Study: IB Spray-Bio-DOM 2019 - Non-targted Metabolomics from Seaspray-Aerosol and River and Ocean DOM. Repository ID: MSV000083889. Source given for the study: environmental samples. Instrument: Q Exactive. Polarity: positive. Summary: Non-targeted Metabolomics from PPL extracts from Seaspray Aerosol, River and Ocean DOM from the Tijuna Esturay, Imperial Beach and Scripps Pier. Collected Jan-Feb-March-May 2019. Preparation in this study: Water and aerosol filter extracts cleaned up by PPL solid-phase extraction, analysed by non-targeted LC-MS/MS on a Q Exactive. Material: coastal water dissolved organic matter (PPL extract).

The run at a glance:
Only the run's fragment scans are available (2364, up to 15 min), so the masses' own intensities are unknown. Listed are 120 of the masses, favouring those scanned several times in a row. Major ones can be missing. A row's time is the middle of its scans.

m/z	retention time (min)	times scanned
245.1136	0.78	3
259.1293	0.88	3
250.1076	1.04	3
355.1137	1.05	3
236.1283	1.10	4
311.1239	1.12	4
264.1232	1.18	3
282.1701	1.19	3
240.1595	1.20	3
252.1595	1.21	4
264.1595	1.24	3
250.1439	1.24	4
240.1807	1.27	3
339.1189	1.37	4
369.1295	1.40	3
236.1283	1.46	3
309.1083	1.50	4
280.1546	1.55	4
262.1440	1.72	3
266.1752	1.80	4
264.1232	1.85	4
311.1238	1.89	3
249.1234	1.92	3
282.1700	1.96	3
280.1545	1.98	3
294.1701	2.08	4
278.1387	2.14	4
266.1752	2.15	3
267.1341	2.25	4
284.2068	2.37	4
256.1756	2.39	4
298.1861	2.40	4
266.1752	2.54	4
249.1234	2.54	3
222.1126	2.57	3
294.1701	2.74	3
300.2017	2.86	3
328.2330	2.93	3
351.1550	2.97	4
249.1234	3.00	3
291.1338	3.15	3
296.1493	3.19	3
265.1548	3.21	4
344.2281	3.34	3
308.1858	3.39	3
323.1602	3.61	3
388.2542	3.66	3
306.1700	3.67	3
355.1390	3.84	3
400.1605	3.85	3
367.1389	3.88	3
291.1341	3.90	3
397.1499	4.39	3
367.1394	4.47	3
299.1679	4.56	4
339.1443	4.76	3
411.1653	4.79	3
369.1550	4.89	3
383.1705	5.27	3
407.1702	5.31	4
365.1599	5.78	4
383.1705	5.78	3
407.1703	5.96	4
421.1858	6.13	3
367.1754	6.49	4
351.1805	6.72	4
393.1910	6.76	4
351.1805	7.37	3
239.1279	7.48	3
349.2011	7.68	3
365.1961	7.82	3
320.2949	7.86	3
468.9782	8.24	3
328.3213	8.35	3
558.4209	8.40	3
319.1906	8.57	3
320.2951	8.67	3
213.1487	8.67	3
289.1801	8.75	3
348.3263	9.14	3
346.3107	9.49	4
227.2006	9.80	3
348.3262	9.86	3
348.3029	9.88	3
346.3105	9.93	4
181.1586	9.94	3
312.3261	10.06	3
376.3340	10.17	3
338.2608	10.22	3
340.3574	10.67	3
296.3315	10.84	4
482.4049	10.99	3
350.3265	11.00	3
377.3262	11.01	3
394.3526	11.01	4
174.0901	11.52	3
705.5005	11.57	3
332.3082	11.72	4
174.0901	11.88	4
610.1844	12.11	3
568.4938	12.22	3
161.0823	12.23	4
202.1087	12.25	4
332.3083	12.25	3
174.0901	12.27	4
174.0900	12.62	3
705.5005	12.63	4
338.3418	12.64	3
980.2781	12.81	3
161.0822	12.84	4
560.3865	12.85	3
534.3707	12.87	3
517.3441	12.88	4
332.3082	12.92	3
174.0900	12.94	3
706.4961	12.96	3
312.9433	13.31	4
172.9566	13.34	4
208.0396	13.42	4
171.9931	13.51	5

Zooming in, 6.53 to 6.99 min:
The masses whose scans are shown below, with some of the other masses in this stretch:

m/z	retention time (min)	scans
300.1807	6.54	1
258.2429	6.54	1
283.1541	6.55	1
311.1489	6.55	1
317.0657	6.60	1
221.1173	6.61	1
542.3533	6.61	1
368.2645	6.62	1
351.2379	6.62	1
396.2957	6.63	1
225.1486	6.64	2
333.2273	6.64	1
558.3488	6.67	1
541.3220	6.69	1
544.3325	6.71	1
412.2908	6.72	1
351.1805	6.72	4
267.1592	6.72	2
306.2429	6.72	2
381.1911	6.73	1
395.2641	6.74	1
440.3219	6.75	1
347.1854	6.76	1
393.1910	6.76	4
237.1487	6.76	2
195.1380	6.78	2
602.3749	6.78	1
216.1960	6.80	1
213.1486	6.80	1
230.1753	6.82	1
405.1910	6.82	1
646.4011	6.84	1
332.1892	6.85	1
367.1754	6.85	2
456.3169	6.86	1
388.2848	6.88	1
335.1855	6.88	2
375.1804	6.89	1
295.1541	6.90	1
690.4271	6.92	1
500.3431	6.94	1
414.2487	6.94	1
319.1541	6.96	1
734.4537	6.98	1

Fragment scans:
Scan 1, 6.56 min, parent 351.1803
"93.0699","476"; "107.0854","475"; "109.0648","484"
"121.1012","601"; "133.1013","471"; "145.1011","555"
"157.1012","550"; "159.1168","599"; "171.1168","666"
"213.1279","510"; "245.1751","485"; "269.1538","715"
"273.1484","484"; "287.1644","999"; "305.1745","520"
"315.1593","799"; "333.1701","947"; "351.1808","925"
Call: C19H27O6+; most likely C19H26O6 as [M+H]+. No structure assigned. Estimated probability 0.92.
Assigned peaks: 351.1808 C19H27O6+ precursor | 333.1701 C19H25O5+ loss of H2O | 315.1593 C19H23O4+ loss of 2 H2O | 305.1745 C18H25O4+ loss of CH2O2 | 287.1644 C18H23O3+ loss of CH2O2 + H2O | 273.1484 C17H21O3+ loss of C2H6O3 | 269.1538 C18H21O2+ | 213.1279 C15H17O+ | 171.1168 C13H15+ | 159.1168 C12H15+ | 157.1012 C12H13+ | 145.1011 C11H13+ | 133.1013 C10H13+ | 121.1012 C9H13+ | 109.0648 C7H9O+ | 107.0854 C8H11+ | 93.0699 C7H9+

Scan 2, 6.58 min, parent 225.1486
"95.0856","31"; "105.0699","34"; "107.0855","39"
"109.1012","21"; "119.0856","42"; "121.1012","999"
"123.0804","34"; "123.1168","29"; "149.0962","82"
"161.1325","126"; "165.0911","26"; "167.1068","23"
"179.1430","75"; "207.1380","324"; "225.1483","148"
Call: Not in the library, but it fragments like 2-Methyl-3-methoxy-4-phenylbutyric acid (COC(Cc1ccccc1)C(C)C(=O)O) offset by +16.0313 = +CH4. (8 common, 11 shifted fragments) Ion C13H21O3+, neutral C13H20O3. The scaffold is a hypothesis.
Assigned peaks: 225.1483 C13H21O3+ precursor | 207.1380 C13H19O2+ loss of H2O | 179.1430 C12H19O+ loss of CH2O2 | 167.1068 C10H15O2+ loss of C3H6O | 165.0911 C10H13O2+ loss of C3H8O | 161.1325 C12H17+ loss of CH2O2 + H2O | 149.0962 C10H13O+ loss of C3H8O2 | 123.1168 C9H15+ | 123.0804 C8H11O+ | 121.1012 C9H13+ | 119.0856 C9H11+ | 109.1012 C8H13+ | 107.0855 C8H11+ | 105.0699 C8H9+ | 95.0856 C7H11+

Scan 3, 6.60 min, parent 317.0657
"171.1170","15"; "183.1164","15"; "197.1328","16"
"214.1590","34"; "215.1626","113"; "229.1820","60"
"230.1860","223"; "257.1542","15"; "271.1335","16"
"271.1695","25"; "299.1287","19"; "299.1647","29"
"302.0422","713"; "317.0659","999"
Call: Ion formula C16H13O7+; adduct and structure open. Estimated probability 1.00. Likely class: Flavonoids.
Assigned peaks: 317.0659 C16H13O7+ precursor | 302.0422 C15H10O7+•

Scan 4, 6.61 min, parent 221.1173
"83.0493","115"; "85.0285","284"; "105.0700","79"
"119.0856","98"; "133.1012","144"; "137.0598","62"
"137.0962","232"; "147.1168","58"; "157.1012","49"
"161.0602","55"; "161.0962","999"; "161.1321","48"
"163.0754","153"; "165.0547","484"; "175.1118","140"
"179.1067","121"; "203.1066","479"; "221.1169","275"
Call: Ion formula C13H17O3+; adduct and structure open. Estimated probability 1.00.
Assigned peaks: 221.1169 C13H17O3+ precursor | 203.1066 C13H15O2+ loss of H2O | 179.1067 C11H15O2+ loss of C2H2O | 175.1118 C12H15O+ loss of CH2O2 | 165.0547 C9H9O3+ loss of C4H8 | 163.0754 C10H11O2+ loss of C3H6O | 161.0962 C11H13O+ loss of C2H4O2 | 161.0602 C10H9O2+ loss of C3H8O | 157.1012 C12H13+ loss of CH2O2 + H2O | 147.1168 C11H15+ loss of C2H2O3 | 137.0962 C9H13O+ loss of C4H4O2 | 137.0598 C8H9O2+ loss of C5H8O | 133.1012 C10H13+ loss of C3H4O3 | 119.0856 C9H11+ | 105.0700 C8H9+ | 85.0285 C4H5O2+ | 83.0493 C5H7O+

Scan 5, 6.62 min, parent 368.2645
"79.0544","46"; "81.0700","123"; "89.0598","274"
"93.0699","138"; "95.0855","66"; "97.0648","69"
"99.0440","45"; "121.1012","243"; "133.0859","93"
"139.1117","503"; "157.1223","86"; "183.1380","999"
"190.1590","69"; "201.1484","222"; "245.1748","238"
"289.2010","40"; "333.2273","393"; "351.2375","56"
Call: C17H38NO7+; most likely C17H34O7 as [M+NH4]+. No structure assigned. Estimated probability 1.00.
Assigned peaks: 351.2375 C17H35O7+ loss of NH3 | 333.2273 C17H33O6+ loss of H2O + NH3 | 289.2010 C15H29O5+ | 201.1484 C11H21O3+ | 190.1590 C13H20N+ | 183.1380 C11H19O2+ | 157.1223 C9H17O2+ | 139.1117 C9H15O+ | 133.0859 C6H13O3+ | 121.1012 C9H13+ | 99.0440 C5H7O2+ | 97.0648 C6H9O+ | 95.0855 C7H11+ | 93.0699 C7H9+ | 89.0598 C4H9O2+ | 81.0700 C6H9+ | 79.0544 C6H7+

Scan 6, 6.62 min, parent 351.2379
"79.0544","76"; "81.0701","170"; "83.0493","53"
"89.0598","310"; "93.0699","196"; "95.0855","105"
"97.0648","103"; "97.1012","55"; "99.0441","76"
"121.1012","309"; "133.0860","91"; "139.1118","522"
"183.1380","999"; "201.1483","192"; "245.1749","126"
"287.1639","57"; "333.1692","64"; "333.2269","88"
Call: Appears at about the same time as scan 5, and the two masses fit one molecule, C17H34O7, as [M+NH4]+ there and [M+H]+ here. So this ion is probably C17H35O7+.
Assigned peaks: 333.2269 C17H33O6+ loss of H2O | 245.1749 C13H25O4+ | 201.1483 C11H21O3+ | 183.1380 C11H19O2+ | 139.1118 C9H15O+ | 133.0860 C6H13O3+ | 121.1012 C9H13+ | 99.0441 C5H7O2+ | 97.1012 C7H13+ | 97.0648 C6H9O+ | 95.0855 C7H11+ | 93.0699 C7H9+ | 89.0598 C4H9O2+ | 83.0493 C5H7O+ | 81.0701 C6H9+ | 79.0544 C6H7+

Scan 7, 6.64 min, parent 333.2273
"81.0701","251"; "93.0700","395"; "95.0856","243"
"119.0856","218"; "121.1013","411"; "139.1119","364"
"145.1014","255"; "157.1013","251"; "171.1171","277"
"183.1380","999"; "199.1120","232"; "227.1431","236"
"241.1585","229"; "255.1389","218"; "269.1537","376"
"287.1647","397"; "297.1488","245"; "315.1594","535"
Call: Ion formula C17H33O6+; adduct and structure open. This ion alone may not settle the call. Estimated probability 0.98.
Assigned peaks: 183.1380 C11H19O2+ | 171.1171 C13H15+ | 157.1013 C12H13+ | 145.1014 C11H13+ | 139.1119 C9H15O+ | 121.1013 C9H13+ | 119.0856 C9H11+ | 95.0856 C7H11+ | 93.0700 C7H9+ | 81.0701 C6H9+

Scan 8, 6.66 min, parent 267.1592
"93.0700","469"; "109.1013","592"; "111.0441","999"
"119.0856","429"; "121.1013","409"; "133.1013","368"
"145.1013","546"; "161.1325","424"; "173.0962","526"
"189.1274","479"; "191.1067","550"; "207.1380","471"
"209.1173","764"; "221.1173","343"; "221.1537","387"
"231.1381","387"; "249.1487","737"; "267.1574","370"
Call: C15H23O4+; most likely C15H22O4 as [M+H]+. No structure assigned. Estimated probability 0.79.
Assigned peaks: 267.1574 C15H23O4+ precursor | 249.1487 C15H21O3+ loss of H2O | 231.1381 C15H19O2+ loss of 2 H2O | 221.1537 C14H21O2+ loss of CH2O2 | 221.1173 C13H17O3+ loss of C2H6O | 209.1173 C12H17O3+ loss of C3H6O | 207.1380 C13H19O2+ loss of C2H4O2 | 191.1067 C12H15O2+ loss of C3H8O2 | 189.1274 C13H17O+ loss of C2H6O3 | 173.0962 C12H13O+ | 161.1325 C12H17+ | 145.1013 C11H13+ | 133.1013 C10H13+ | 121.1013 C9H13+ | 119.0856 C9H11+ | 111.0441 C6H7O2+ | 109.1013 C8H13+ | 93.0700 C7H9+

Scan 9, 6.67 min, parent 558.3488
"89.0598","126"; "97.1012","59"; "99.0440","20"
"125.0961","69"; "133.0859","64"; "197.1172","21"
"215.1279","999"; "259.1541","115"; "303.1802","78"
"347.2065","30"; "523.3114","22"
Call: C25H52NO12+; most likely C25H48O12 as [M+NH4]+. No structure assigned. Estimated probability 1.00.
Assigned peaks: 303.1802 C15H27O6+ | 259.1541 C13H23O5+ | 215.1279 C11H19O4+ | 133.0859 C6H13O3+ | 125.0961 C8H13O+ | 97.1012 C7H13+ | 89.0598 C4H9O2+
Ranked candidates for C25H48O12 [M+NH4]+: 0.13 O=C(O)CCCCCCCC(=O)OCCOCCOCCOCCOCCOCCOCCOCCO (in silico) | 0.09 O=C(CCCCCCCC(=O)OCCOCCOCCOCCO)OCCOCCOCCOCCO (in silico) | 0.78 something else

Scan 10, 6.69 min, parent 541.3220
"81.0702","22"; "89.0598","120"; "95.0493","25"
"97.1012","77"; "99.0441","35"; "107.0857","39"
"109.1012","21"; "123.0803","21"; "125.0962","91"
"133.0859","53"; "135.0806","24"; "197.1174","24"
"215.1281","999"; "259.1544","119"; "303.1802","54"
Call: Appears at about the same time as scan 9, and together they fit one molecule, C25H48O12, as [M+NH4]+ there and [M+H]+ here. That would make the ion C25H49O12+.
Assigned peaks: 303.1802 C15H27O6+ | 259.1544 C13H23O5+ | 215.1281 C11H19O4+ | 133.0859 C6H13O3+ | 125.0962 C8H13O+ | 97.1012 C7H13+ | 89.0598 C4H9O2+
Ranked candidates for C25H48O12 [M+H]+: 0.09 O=C(CCCCCCCC(=O)OCCOCCOCCOCCO)OCCOCCOCCOCCO (in silico) | 0.07 O=C(O)CCCCCCCC(=O)OCCOCCOCCOCCOCCOCCOCCOCCO (in silico) | 0.84 something else

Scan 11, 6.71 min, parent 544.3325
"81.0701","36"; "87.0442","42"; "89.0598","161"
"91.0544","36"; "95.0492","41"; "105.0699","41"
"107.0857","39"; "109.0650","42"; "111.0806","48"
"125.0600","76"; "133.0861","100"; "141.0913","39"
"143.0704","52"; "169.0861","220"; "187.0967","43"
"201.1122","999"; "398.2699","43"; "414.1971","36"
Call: C24H50NO12+; most likely C24H46O12 as [M+NH4]+. No structure assigned. Estimated probability 0.95.
Assigned peaks: 201.1122 C10H17O4+ | 187.0967 C9H15O4+ | 169.0861 C9H13O3+ | 143.0704 C7H11O3+ | 133.0861 C6H13O3+ | 125.0600 C7H9O2+ | 111.0806 C7H11O+ | 109.0650 C7H9O+ | 105.0699 C8H9+ | 95.0492 C6H7O+ | 89.0598 C4H9O2+ | 87.0442 C4H7O2+

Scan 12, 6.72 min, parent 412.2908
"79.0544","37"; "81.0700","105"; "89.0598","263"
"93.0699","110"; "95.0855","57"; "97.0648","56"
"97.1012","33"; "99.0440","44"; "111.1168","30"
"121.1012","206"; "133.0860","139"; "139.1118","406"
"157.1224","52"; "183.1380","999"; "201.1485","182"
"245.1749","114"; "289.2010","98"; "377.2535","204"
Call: C19H42NO8+; most likely C19H38O8 as [M+NH4]+. No structure assigned. Estimated probability 0.99.
Assigned peaks: 377.2535 C19H37O7+ loss of H2O + NH3 | 201.1485 C11H21O3+ | 183.1380 C11H19O2+ | 157.1224 C9H17O2+ | 139.1118 C9H15O+ | 133.0860 C6H13O3+ | 121.1012 C9H13+ | 99.0440 C5H7O2+ | 97.0648 C6H9O+ | 95.0855 C7H11+ | 93.0699 C7H9+ | 89.0598 C4H9O2+ | 81.0700 C6H9+

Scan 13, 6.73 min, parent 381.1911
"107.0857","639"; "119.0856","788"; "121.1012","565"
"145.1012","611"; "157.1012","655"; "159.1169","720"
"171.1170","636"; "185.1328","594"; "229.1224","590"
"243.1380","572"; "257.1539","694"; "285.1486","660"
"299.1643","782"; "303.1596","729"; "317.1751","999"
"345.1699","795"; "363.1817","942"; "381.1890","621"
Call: C20H29O7+; most likely C20H28O7 as [M+H]+. No structure assigned. Estimated probability 0.94.
Assigned peaks: 381.1890 C20H29O7+ precursor | 345.1699 C20H25O5+ loss of 2 H2O | 317.1751 C19H25O4+ loss of CH2O2 + H2O | 303.1596 C18H23O4+ loss of C2H6O3 | 299.1643 C19H23O3+ | 285.1486 C18H21O3+ | 257.1539 C17H21O2+ | 243.1380 C16H19O2+ | 229.1224 C15H17O2+ | 185.1328 C14H17+ | 171.1170 C13H15+ | 159.1169 C12H15+ | 157.1012 C12H13+ | 145.1012 C11H13+ | 121.1012 C9H13+ | 119.0856 C9H11+ | 107.0857 C8H11+

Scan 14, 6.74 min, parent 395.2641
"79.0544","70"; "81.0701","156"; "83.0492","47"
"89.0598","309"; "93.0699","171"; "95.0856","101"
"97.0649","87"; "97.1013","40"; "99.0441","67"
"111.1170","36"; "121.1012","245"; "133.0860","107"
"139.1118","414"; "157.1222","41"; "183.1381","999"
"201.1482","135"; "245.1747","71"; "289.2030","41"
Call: Comes out with scan 12, and the two masses fit one molecule, C19H38O8, as [M+NH4]+ there and [M+H]+ here. The ion is then C19H39O8+.
Assigned peaks: 245.1747 C13H25O4+ | 201.1482 C11H21O3+ | 183.1381 C11H19O2+ | 157.1222 C9H17O2+ | 139.1118 C9H15O+ | 133.0860 C6H13O3+ | 121.1012 C9H13+ | 99.0441 C5H7O2+ | 97.0649 C6H9O+ | 95.0856 C7H11+ | 93.0699 C7H9+ | 89.0598 C4H9O2+ | 83.0492 C5H7O+ | 81.0701 C6H9+ | 79.0544 C6H7+
Ranked candidates for C19H38O8 [M+H]+: 0.14 O=C(CCCCCCCCO)OCCOCCOCCOCCOCCO (in silico) | 0.86 something else

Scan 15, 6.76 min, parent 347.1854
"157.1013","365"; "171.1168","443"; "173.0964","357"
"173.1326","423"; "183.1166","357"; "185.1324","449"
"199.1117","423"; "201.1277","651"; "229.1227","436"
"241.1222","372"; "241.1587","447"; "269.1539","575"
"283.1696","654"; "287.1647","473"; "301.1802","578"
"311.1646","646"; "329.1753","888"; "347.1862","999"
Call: Ion formula C20H27O5+; adduct and structure open. Estimated probability 1.00.
Assigned peaks: 347.1862 C20H27O5+ precursor | 329.1753 C20H25O4+ loss of H2O | 311.1646 C20H23O3+ loss of 2 H2O | 301.1802 C19H25O3+ loss of CH2O2 | 287.1647 C18H23O3+ loss of C2H4O2 | 283.1696 C19H23O2+ loss of CH2O2 + H2O | 269.1539 C18H21O2+ loss of C2H6O3 | 241.1587 C17H21O+ | 241.1222 C16H17O2+ | 229.1227 C15H17O2+ | 201.1277 C14H17O+ | 199.1117 C14H15O+ | 185.1324 C14H17+ | 183.1166 C14H15+ | 173.1326 C13H17+ | 173.0964 C12H13O+ | 171.1168 C13H15+ | 157.1013 C12H13+

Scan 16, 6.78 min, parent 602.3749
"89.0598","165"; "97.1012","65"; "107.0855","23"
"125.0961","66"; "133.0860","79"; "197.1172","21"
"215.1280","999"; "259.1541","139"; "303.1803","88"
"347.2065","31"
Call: C27H56NO13+; most likely C27H52O13 as [M+NH4]+. No structure assigned. Estimated probability 0.98.
Assigned peaks: 303.1803 C15H27O6+ | 259.1541 C13H23O5+ | 215.1280 C11H19O4+ | 133.0860 C6H13O3+ | 125.0961 C8H13O+ | 97.1012 C7H13+ | 89.0598 C4H9O2+
Ranked candidates for C27H52O13 [M+NH4]+: 0.15 O=C(O)CCCCCCCC(=O)OCCOCCOCCOCCOCCOCCOCCOCCOCCO (in silico) | 0.07 O=C(CCCCCCCC(=O)OCCOCCOCCOCCOCCO)OCCOCCOCCOCCO (in silico) | 0.78 something else

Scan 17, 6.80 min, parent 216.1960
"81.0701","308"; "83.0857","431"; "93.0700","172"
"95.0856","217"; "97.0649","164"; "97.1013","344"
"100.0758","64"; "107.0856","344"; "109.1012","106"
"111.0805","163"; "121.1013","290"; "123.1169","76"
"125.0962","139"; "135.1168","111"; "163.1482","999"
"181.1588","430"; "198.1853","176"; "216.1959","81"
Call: Ion formula C12H26NO2+; adduct and structure open. Estimated probability 1.00.
Assigned peaks: 216.1959 C12H26NO2+ precursor | 198.1853 C12H24NO+ loss of H2O | 181.1588 C12H21O+ loss of H2O + NH3 | 163.1482 C12H19+ loss of 2 H2O + NH3 | 135.1168 C10H15+ | 123.1169 C9H15+ | 121.1013 C9H13+ | 111.0805 C7H11O+ | 109.1012 C8H13+ | 107.0856 C8H11+ | 100.0758 C5H10NO+ | 97.1013 C7H13+ | 97.0649 C6H9O+ | 95.0856 C7H11+ | 93.0700 C7H9+ | 83.0857 C6H11+ | 81.0701 C6H9+

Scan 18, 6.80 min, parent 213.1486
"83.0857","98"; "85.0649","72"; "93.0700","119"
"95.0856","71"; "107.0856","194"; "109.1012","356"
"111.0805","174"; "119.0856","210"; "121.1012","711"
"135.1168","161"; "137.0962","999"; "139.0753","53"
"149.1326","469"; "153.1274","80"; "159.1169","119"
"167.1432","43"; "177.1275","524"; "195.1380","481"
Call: C12H21O3+; most likely C12H20O3 as [M+H]+. No structure assigned. Estimated probability 0.94.
Assigned peaks: 195.1380 C12H19O2+ loss of H2O | 177.1275 C12H17O+ loss of 2 H2O | 167.1432 C11H19O+ loss of CH2O2 | 159.1169 C12H15+ loss of 3 H2O | 153.1274 C10H17O+ loss of C2H4O2 | 149.1326 C11H17+ loss of CH2O2 + H2O | 139.0753 C8H11O2+ loss of C4H10O | 137.0962 C9H13O+ loss of C3H8O2 | 135.1168 C10H15+ loss of C2H6O3 | 121.1012 C9H13+ loss of C3H8O3 | 119.0856 C9H11+ | 111.0805 C7H11O+ | 109.1012 C8H13+ | 107.0856 C8H11+ | 95.0856 C7H11+ | 93.0700 C7H9+ | 85.0649 C5H9O+ | 83.0857 C6H11+

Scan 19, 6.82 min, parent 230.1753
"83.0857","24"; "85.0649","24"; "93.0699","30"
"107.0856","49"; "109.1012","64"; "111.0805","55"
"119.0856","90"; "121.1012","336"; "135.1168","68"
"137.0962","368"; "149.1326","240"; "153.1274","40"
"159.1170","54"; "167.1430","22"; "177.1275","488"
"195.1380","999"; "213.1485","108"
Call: Elutes with scan 18, and the two masses fit one molecule, C12H20O3, as [M+H]+ there and [M+NH4]+ here. The ion is then C12H24NO3+.
Assigned peaks: 213.1485 C12H21O3+ loss of NH3 | 195.1380 C12H19O2+ loss of H2O + NH3 | 177.1275 C12H17O+ loss of 2 H2O + NH3 | 159.1170 C12H15+ | 153.1274 C10H17O+ loss of C2H7NO2 | 149.1326 C11H17+ | 137.0962 C9H13O+ | 135.1168 C10H15+ | 121.1012 C9H13+ | 119.0856 C9H11+ | 111.0805 C7H11O+ | 109.1012 C8H13+ | 107.0856 C8H11+

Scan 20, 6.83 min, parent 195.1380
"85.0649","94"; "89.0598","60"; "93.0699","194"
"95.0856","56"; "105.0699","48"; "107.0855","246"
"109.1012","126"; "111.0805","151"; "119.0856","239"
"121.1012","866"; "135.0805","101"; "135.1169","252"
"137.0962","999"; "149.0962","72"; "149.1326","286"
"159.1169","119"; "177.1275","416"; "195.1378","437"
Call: Appears at about the same time as scan 18, and the two masses fit one molecule, C12H20O3, as [M+H]+ there and [M+H-H2O]+ here. So this ion is probably C12H19O2+.
Assigned peaks: 195.1378 C12H19O2+ precursor | 177.1275 C12H17O+ loss of H2O | 159.1169 C12H15+ loss of 2 H2O | 149.1326 C11H17+ loss of CH2O2 | 149.0962 C10H13O+ loss of C2H6O | 137.0962 C9H13O+ loss of C3H6O | 135.1169 C10H15+ loss of C2H4O2 | 135.0805 C9H11O+ loss of C3H8O | 121.1012 C9H13+ loss of C3H6O2 | 119.0856 C9H11+ loss of C3H8O2 | 111.0805 C7H11O+ loss of C5H8O | 109.1012 C8H13+ loss of C4H6O2 | 107.0855 C8H11+ loss of C4H8O2 | 105.0699 C8H9+ loss of C4H10O2 | 95.0856 C7H11+ | 93.0699 C7H9+ | 85.0649 C5H9O+

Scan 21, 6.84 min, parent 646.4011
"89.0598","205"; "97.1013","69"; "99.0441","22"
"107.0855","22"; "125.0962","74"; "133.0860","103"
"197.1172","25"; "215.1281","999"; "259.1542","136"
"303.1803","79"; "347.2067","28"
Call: C29H60NO14+; most likely C29H56O14 as [M+NH4]+. No structure assigned. Estimated probability 0.99.
Assigned peaks: 303.1803 C15H27O6+ | 259.1542 C13H23O5+ | 215.1281 C11H19O4+ | 133.0860 C6H13O3+ | 125.0962 C8H13O+ | 97.1013 C7H13+ | 89.0598 C4H9O2+
Ranked candidates for C29H56O14 [M+NH4]+: 0.16 O=C(O)CCCCCCCC(=O)OCCOCCOCCOCCOCCOCCOCCOCCOCCOCCO (in silico) | 0.84 something else

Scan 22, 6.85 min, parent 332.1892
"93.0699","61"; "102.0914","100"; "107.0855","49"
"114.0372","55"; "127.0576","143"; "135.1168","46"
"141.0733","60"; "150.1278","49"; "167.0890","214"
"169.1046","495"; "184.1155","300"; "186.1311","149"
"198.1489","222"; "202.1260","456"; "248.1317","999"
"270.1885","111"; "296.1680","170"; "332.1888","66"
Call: C16H30NO4S+; most likely C16H29NO4S as [M+H]+. No structure assigned. Estimated probability 0.91.
Assigned peaks: 332.1888 C16H30NO4S+ precursor | 296.1680 C16H26NO2S+ loss of 2 H2O | 270.1885 C15H28NOS+ loss of CH2O3 | 248.1317 C11H22NO3S+ loss of C5H8O | 202.1260 C10H20NOS+ | 198.1489 C11H20NO2+ | 186.1311 C10H20NS+ | 184.1155 C10H18NS+ | 169.1046 C10H17S+ | 167.0890 C10H15S+ | 150.1278 C10H16N+ | 141.0733 C8H13S+ | 135.1168 C10H15+ | 127.0576 C7H11S+ | 114.0372 C5H8NS+ | 107.0855 C8H11+ | 102.0914 C5H12NO+ | 93.0699 C7H9+

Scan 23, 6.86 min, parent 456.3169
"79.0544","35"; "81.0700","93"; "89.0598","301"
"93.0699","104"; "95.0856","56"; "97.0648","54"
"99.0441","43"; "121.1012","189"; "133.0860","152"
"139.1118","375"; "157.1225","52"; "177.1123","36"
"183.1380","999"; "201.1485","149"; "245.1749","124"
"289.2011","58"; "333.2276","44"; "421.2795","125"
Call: C21H46NO9+; most likely C21H42O9 as [M+NH4]+. No structure assigned. Estimated probability 0.99.
Assigned peaks: 421.2795 C21H41O8+ loss of H2O + NH3 | 245.1749 C13H25O4+ | 201.1485 C11H21O3+ | 183.1380 C11H19O2+ | 157.1225 C9H17O2+ | 139.1118 C9H15O+ | 133.0860 C6H13O3+ | 121.1012 C9H13+ | 99.0441 C5H7O2+ | 97.0648 C6H9O+ | 95.0856 C7H11+ | 93.0699 C7H9+ | 89.0598 C4H9O2+ | 81.0700 C6H9+
Ranked candidates for C21H42O9 [M+NH4]+: 0.07 O=C(CCCCCCCCO)OCCOCCOCCOCCOCCOCCO (in silico) | 0.03 O=C(O)CCCCCCCCOCCOCCOCCOCCOCCOCCO (in silico) | 0.90 something else

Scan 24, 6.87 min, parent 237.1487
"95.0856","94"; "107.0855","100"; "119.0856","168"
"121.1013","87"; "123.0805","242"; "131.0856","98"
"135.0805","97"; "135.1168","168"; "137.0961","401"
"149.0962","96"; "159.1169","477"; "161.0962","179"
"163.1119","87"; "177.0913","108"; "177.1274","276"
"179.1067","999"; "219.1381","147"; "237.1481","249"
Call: C14H21O3+; most likely C14H20O3 as [M+H]+. No structure assigned. Estimated probability 0.86.
Assigned peaks: 237.1481 C14H21O3+ precursor | 219.1381 C14H19O2+ loss of H2O | 179.1067 C11H15O2+ loss of C3H6O | 177.1274 C12H17O+ loss of C2H4O2 | 177.0913 C11H13O2+ loss of C3H8O | 163.1119 C11H15O+ loss of C3H6O2 | 161.0962 C11H13O+ loss of C3H8O2 | 159.1169 C12H15+ loss of C2H6O3 | 149.0962 C10H13O+ loss of C4H8O2 | 137.0961 C9H13O+ | 135.1168 C10H15+ | 135.0805 C9H11O+ | 131.0856 C10H11+ | 123.0805 C8H11O+ | 121.1013 C9H13+ | 119.0856 C9H11+ | 107.0855 C8H11+ | 95.0856 C7H11+
Ranked candidates for C14H20O3 [M+H]+: 0.39 CC(=O)C=C(C)C12OOC(C=C1C)CC2(C)C | 0.07 CC(=O)C=C(C)C12OC1(C)C1OC1CC2(C)C | 0.05 CC(=O)C=CC12OC1(C)C1(CCC2(C)C)CO1 | 0.49 something else

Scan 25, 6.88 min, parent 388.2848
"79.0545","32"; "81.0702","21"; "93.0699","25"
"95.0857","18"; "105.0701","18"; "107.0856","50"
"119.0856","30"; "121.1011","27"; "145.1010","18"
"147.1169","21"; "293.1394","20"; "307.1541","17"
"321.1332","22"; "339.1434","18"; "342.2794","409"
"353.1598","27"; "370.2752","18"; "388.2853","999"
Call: C24H38NO3+; most likely C24H37NO3 as [M+H]+. No structure assigned. Estimated probability 0.86.
Assigned peaks: 388.2853 C24H38NO3+ precursor | 370.2752 C24H36NO2+ loss of H2O | 342.2794 C23H36NO+ loss of CH2O2 | 147.1169 C11H15+ | 145.1010 C11H13+ | 121.1011 C9H13+ | 119.0856 C9H11+ | 107.0856 C8H11+ | 105.0701 C8H9+ | 95.0857 C7H11+ | 93.0699 C7H9+ | 81.0702 C6H9+ | 79.0545 C6H7+

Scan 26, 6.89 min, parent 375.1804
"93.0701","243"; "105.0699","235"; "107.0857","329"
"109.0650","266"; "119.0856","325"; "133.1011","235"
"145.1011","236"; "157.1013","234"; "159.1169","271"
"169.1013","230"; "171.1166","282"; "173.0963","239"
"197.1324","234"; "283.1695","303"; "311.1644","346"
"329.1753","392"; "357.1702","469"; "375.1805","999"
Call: Ion formula C21H27O6+; adduct and structure open. Estimated probability 0.99.
Assigned peaks: 375.1805 C21H27O6+ precursor | 357.1702 C21H25O5+ loss of H2O | 329.1753 C20H25O4+ loss of CH2O2 | 311.1644 C20H23O3+ loss of CH2O2 + H2O | 283.1695 C19H23O2+ loss of C2H4O4 | 197.1324 C15H17+ | 173.0963 C12H13O+ | 171.1166 C13H15+ | 169.1013 C13H13+ | 159.1169 C12H15+ | 157.1013 C12H13+ | 145.1011 C11H13+ | 133.1011 C10H13+ | 119.0856 C9H11+ | 109.0650 C7H9O+ | 107.0857 C8H11+ | 105.0699 C8H9+ | 93.0701 C7H9+

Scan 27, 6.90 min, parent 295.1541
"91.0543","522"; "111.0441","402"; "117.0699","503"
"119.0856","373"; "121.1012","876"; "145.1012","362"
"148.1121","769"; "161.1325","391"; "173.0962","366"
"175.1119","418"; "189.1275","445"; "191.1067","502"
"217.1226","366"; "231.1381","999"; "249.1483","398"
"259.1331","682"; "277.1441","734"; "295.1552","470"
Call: C16H23O5+; most likely C16H22O5 as [M+H]+. No structure assigned. Estimated probability 0.90.
Assigned peaks: 295.1552 C16H23O5+ precursor | 277.1441 C16H21O4+ loss of H2O | 259.1331 C16H19O3+ loss of 2 H2O | 249.1483 C15H21O3+ loss of CH2O2 | 231.1381 C15H19O2+ loss of CH2O2 + H2O | 217.1226 C14H17O2+ loss of C2H6O3 | 191.1067 C12H15O2+ | 189.1275 C13H17O+ | 175.1119 C12H15O+ | 173.0962 C12H13O+ | 161.1325 C12H17+ | 145.1012 C11H13+ | 121.1012 C9H13+ | 119.0856 C9H11+ | 117.0699 C9H9+ | 111.0441 C6H7O2+ | 91.0543 C7H7+

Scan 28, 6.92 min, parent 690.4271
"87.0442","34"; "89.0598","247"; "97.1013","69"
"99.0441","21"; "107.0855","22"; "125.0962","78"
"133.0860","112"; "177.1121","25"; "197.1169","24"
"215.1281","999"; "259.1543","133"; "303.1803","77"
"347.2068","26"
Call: C31H64NO15+; most likely C31H60O15 as [M+NH4]+. No structure assigned. Estimated probability 0.98.
Assigned peaks: 303.1803 C15H27O6+ | 259.1543 C13H23O5+ | 215.1281 C11H19O4+ | 133.0860 C6H13O3+ | 125.0962 C8H13O+ | 97.1013 C7H13+ | 89.0598 C4H9O2+
Ranked candidates for C31H60O15 [M+NH4]+: 0.20 O=C(O)CCCCCCCC(=O)OCCOCCOCCOCCOCCOCCOCCOCCOCCOCCOCCO (in silico) | 0.80 something else

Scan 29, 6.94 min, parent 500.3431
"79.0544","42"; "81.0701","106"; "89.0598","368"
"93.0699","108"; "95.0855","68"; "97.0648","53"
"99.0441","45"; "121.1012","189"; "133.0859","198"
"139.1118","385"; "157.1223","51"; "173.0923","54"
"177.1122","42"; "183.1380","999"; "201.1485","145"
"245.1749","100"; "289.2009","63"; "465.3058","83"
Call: C23H50NO10+; most likely C23H46O10 as [M+NH4]+. No structure assigned. Estimated probability 0.99.
Assigned peaks: 465.3058 C23H45O9+ loss of H2O + NH3 | 245.1749 C13H25O4+ | 201.1485 C11H21O3+ | 183.1380 C11H19O2+ | 177.1122 C8H17O4+ | 157.1223 C9H17O2+ | 139.1118 C9H15O+ | 133.0859 C6H13O3+ | 121.1012 C9H13+ | 99.0441 C5H7O2+ | 97.0648 C6H9O+ | 95.0855 C7H11+ | 93.0699 C7H9+ | 89.0598 C4H9O2+ | 81.0701 C6H9+ | 79.0544 C6H7+

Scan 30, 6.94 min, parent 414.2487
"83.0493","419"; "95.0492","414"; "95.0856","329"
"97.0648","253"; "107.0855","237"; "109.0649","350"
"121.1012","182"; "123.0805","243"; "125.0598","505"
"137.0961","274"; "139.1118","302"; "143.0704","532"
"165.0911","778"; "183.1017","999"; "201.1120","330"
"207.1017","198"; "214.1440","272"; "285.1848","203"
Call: Ion formula C21H36NO7+; adduct and structure open. Estimated probability 1.00.
Assigned peaks: 285.1848 C19H25O2+ | 214.1440 C11H20NO3+ | 207.1017 C12H15O3+ | 201.1120 C10H17O4+ | 183.1017 C10H15O3+ | 165.0911 C10H13O2+ | 143.0704 C7H11O3+ | 139.1118 C9H15O+ | 137.0961 C9H13O+ | 125.0598 C7H9O2+ | 123.0805 C8H11O+ | 121.1012 C9H13+ | 109.0649 C7H9O+ | 107.0855 C8H11+ | 97.0648 C6H9O+ | 95.0856 C7H11+ | 95.0492 C6H7O+ | 83.0493 C5H7O+

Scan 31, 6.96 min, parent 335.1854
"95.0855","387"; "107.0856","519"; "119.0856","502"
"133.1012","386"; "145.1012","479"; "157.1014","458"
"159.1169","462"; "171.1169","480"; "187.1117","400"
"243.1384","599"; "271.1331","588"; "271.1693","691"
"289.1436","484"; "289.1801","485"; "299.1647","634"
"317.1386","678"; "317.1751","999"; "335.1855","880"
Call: Ion formula C19H27O5+; adduct and structure open. Estimated probability 1.00.
Assigned peaks: 335.1855 C19H27O5+ precursor | 317.1751 C19H25O4+ loss of H2O | 299.1647 C19H23O3+ loss of 2 H2O | 289.1801 C18H25O3+ loss of CH2O2 | 289.1436 C17H21O4+ loss of C2H6O | 271.1693 C18H23O2+ loss of CH2O2 + H2O | 271.1331 C17H19O3+ | 243.1384 C16H19O2+ loss of C3H8O3 | 187.1117 C13H15O+ | 171.1169 C13H15+ | 159.1169 C12H15+ | 157.1014 C12H13+ | 145.1012 C11H13+ | 133.1012 C10H13+ | 119.0856 C9H11+ | 107.0856 C8H11+ | 95.0855 C7H11+

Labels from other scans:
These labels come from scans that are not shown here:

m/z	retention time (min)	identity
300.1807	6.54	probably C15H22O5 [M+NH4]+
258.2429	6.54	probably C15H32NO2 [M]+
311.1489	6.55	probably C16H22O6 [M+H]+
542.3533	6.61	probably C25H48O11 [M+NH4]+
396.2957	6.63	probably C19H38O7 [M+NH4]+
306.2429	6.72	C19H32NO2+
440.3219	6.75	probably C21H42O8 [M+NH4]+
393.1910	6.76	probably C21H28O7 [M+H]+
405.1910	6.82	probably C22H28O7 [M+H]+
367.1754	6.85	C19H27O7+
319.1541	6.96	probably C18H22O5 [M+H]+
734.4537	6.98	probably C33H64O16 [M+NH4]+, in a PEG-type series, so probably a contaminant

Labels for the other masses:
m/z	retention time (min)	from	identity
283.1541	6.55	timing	probably [M+H]+ of the molecule that gives 300.1807 (C15H22O5)
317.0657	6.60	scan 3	C16H13O7+
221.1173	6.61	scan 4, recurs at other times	C13H17O3+ (perhaps background, or a peak's tail)
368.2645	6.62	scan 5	probably C17H34O7 [M+NH4]+, in a PEG-type series, so probably a contaminant
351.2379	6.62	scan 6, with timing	probably [M+H]+ of the molecule that gives 368.2645 (C17H34O7), in a PEG-type series, so probably a contaminant
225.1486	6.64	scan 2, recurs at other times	C13H21O3+ (perhaps background, or a peak's tail)
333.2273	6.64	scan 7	probably C17H33O6+
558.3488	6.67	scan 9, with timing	probably [M+NH4]+ of the molecule that gives 541.3220 (C25H48O12)
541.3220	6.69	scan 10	probably C25H48O12 [M+H]+
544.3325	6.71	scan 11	probably C24H46O12 [M+NH4]+, in a PEG-type series, so probably a contaminant
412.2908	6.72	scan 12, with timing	probably [M+NH4]+ of the molecule that gives 395.2641 (C19H38O8)
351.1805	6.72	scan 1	probably C19H26O6 [M+H]+
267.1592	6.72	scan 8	probably C15H22O4 [M+H]+
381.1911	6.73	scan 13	probably C20H28O7 [M+H]+
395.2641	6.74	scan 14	probably C19H38O8 [M+H]+
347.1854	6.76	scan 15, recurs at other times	C20H27O5+ (perhaps background, or a peak's tail)
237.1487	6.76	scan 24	probably C14H20O3 [M+H]+
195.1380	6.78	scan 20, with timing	probably [M+H-H2O]+ of the molecule that gives 213.1486 (C12H20O3)
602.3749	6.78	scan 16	probably C27H52O13 [M+NH4]+, in a PEG-type series, so probably a contaminant
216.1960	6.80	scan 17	C12H26NO2+
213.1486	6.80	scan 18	probably C12H20O3 [M+H]+
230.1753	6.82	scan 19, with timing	probably [M+NH4]+ of the molecule that gives 213.1486 (C12H20O3)
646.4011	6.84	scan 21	probably C29H56O14 [M+NH4]+, in a PEG-type series, so probably a contaminant
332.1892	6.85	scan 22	probably C16H29NO4S [M+H]+
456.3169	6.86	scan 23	probably C21H42O9 [M+NH4]+, in a PEG-type series, so probably a contaminant
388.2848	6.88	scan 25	probably C24H37NO3 [M+H]+
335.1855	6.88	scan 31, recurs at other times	C19H27O5+ (perhaps background, or a peak's tail)
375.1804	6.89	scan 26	C21H27O6+
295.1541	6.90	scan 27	probably C16H22O5 [M+H]+
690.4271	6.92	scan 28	probably C31H60O15 [M+NH4]+, in a PEG-type series, so probably a contaminant
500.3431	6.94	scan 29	probably C23H46O10 [M+NH4]+, in a PEG-type series, so probably a contaminant
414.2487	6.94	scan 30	C21H36NO7+

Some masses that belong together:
- At 6.54 min, 2 masses probably come from one molecule, C15H22O5: 300.1807 [M+NH4]+ and 283.1541 [M+H]+.
- At 6.62 min, 2 masses probably come from one molecule, C17H34O7, in a PEG-type series, so probably a contaminant: 368.2645 [M+NH4]+ and 351.2379 [M+H]+.
- At 6.69 min, 2 masses probably come from one molecule, C25H48O12: 541.3220 [M+H]+ and 558.3488 [M+NH4]+.
- At 6.74 min, 2 masses probably come from one molecule, C19H38O8: 395.2641 [M+H]+ and 412.2908 [M+NH4]+.
- At 6.80 min, 3 masses probably come from one molecule, C12H20O3: 213.1486 [M+H]+, 230.1753 [M+NH4]+ and 195.1380 [M+H-H2O]+.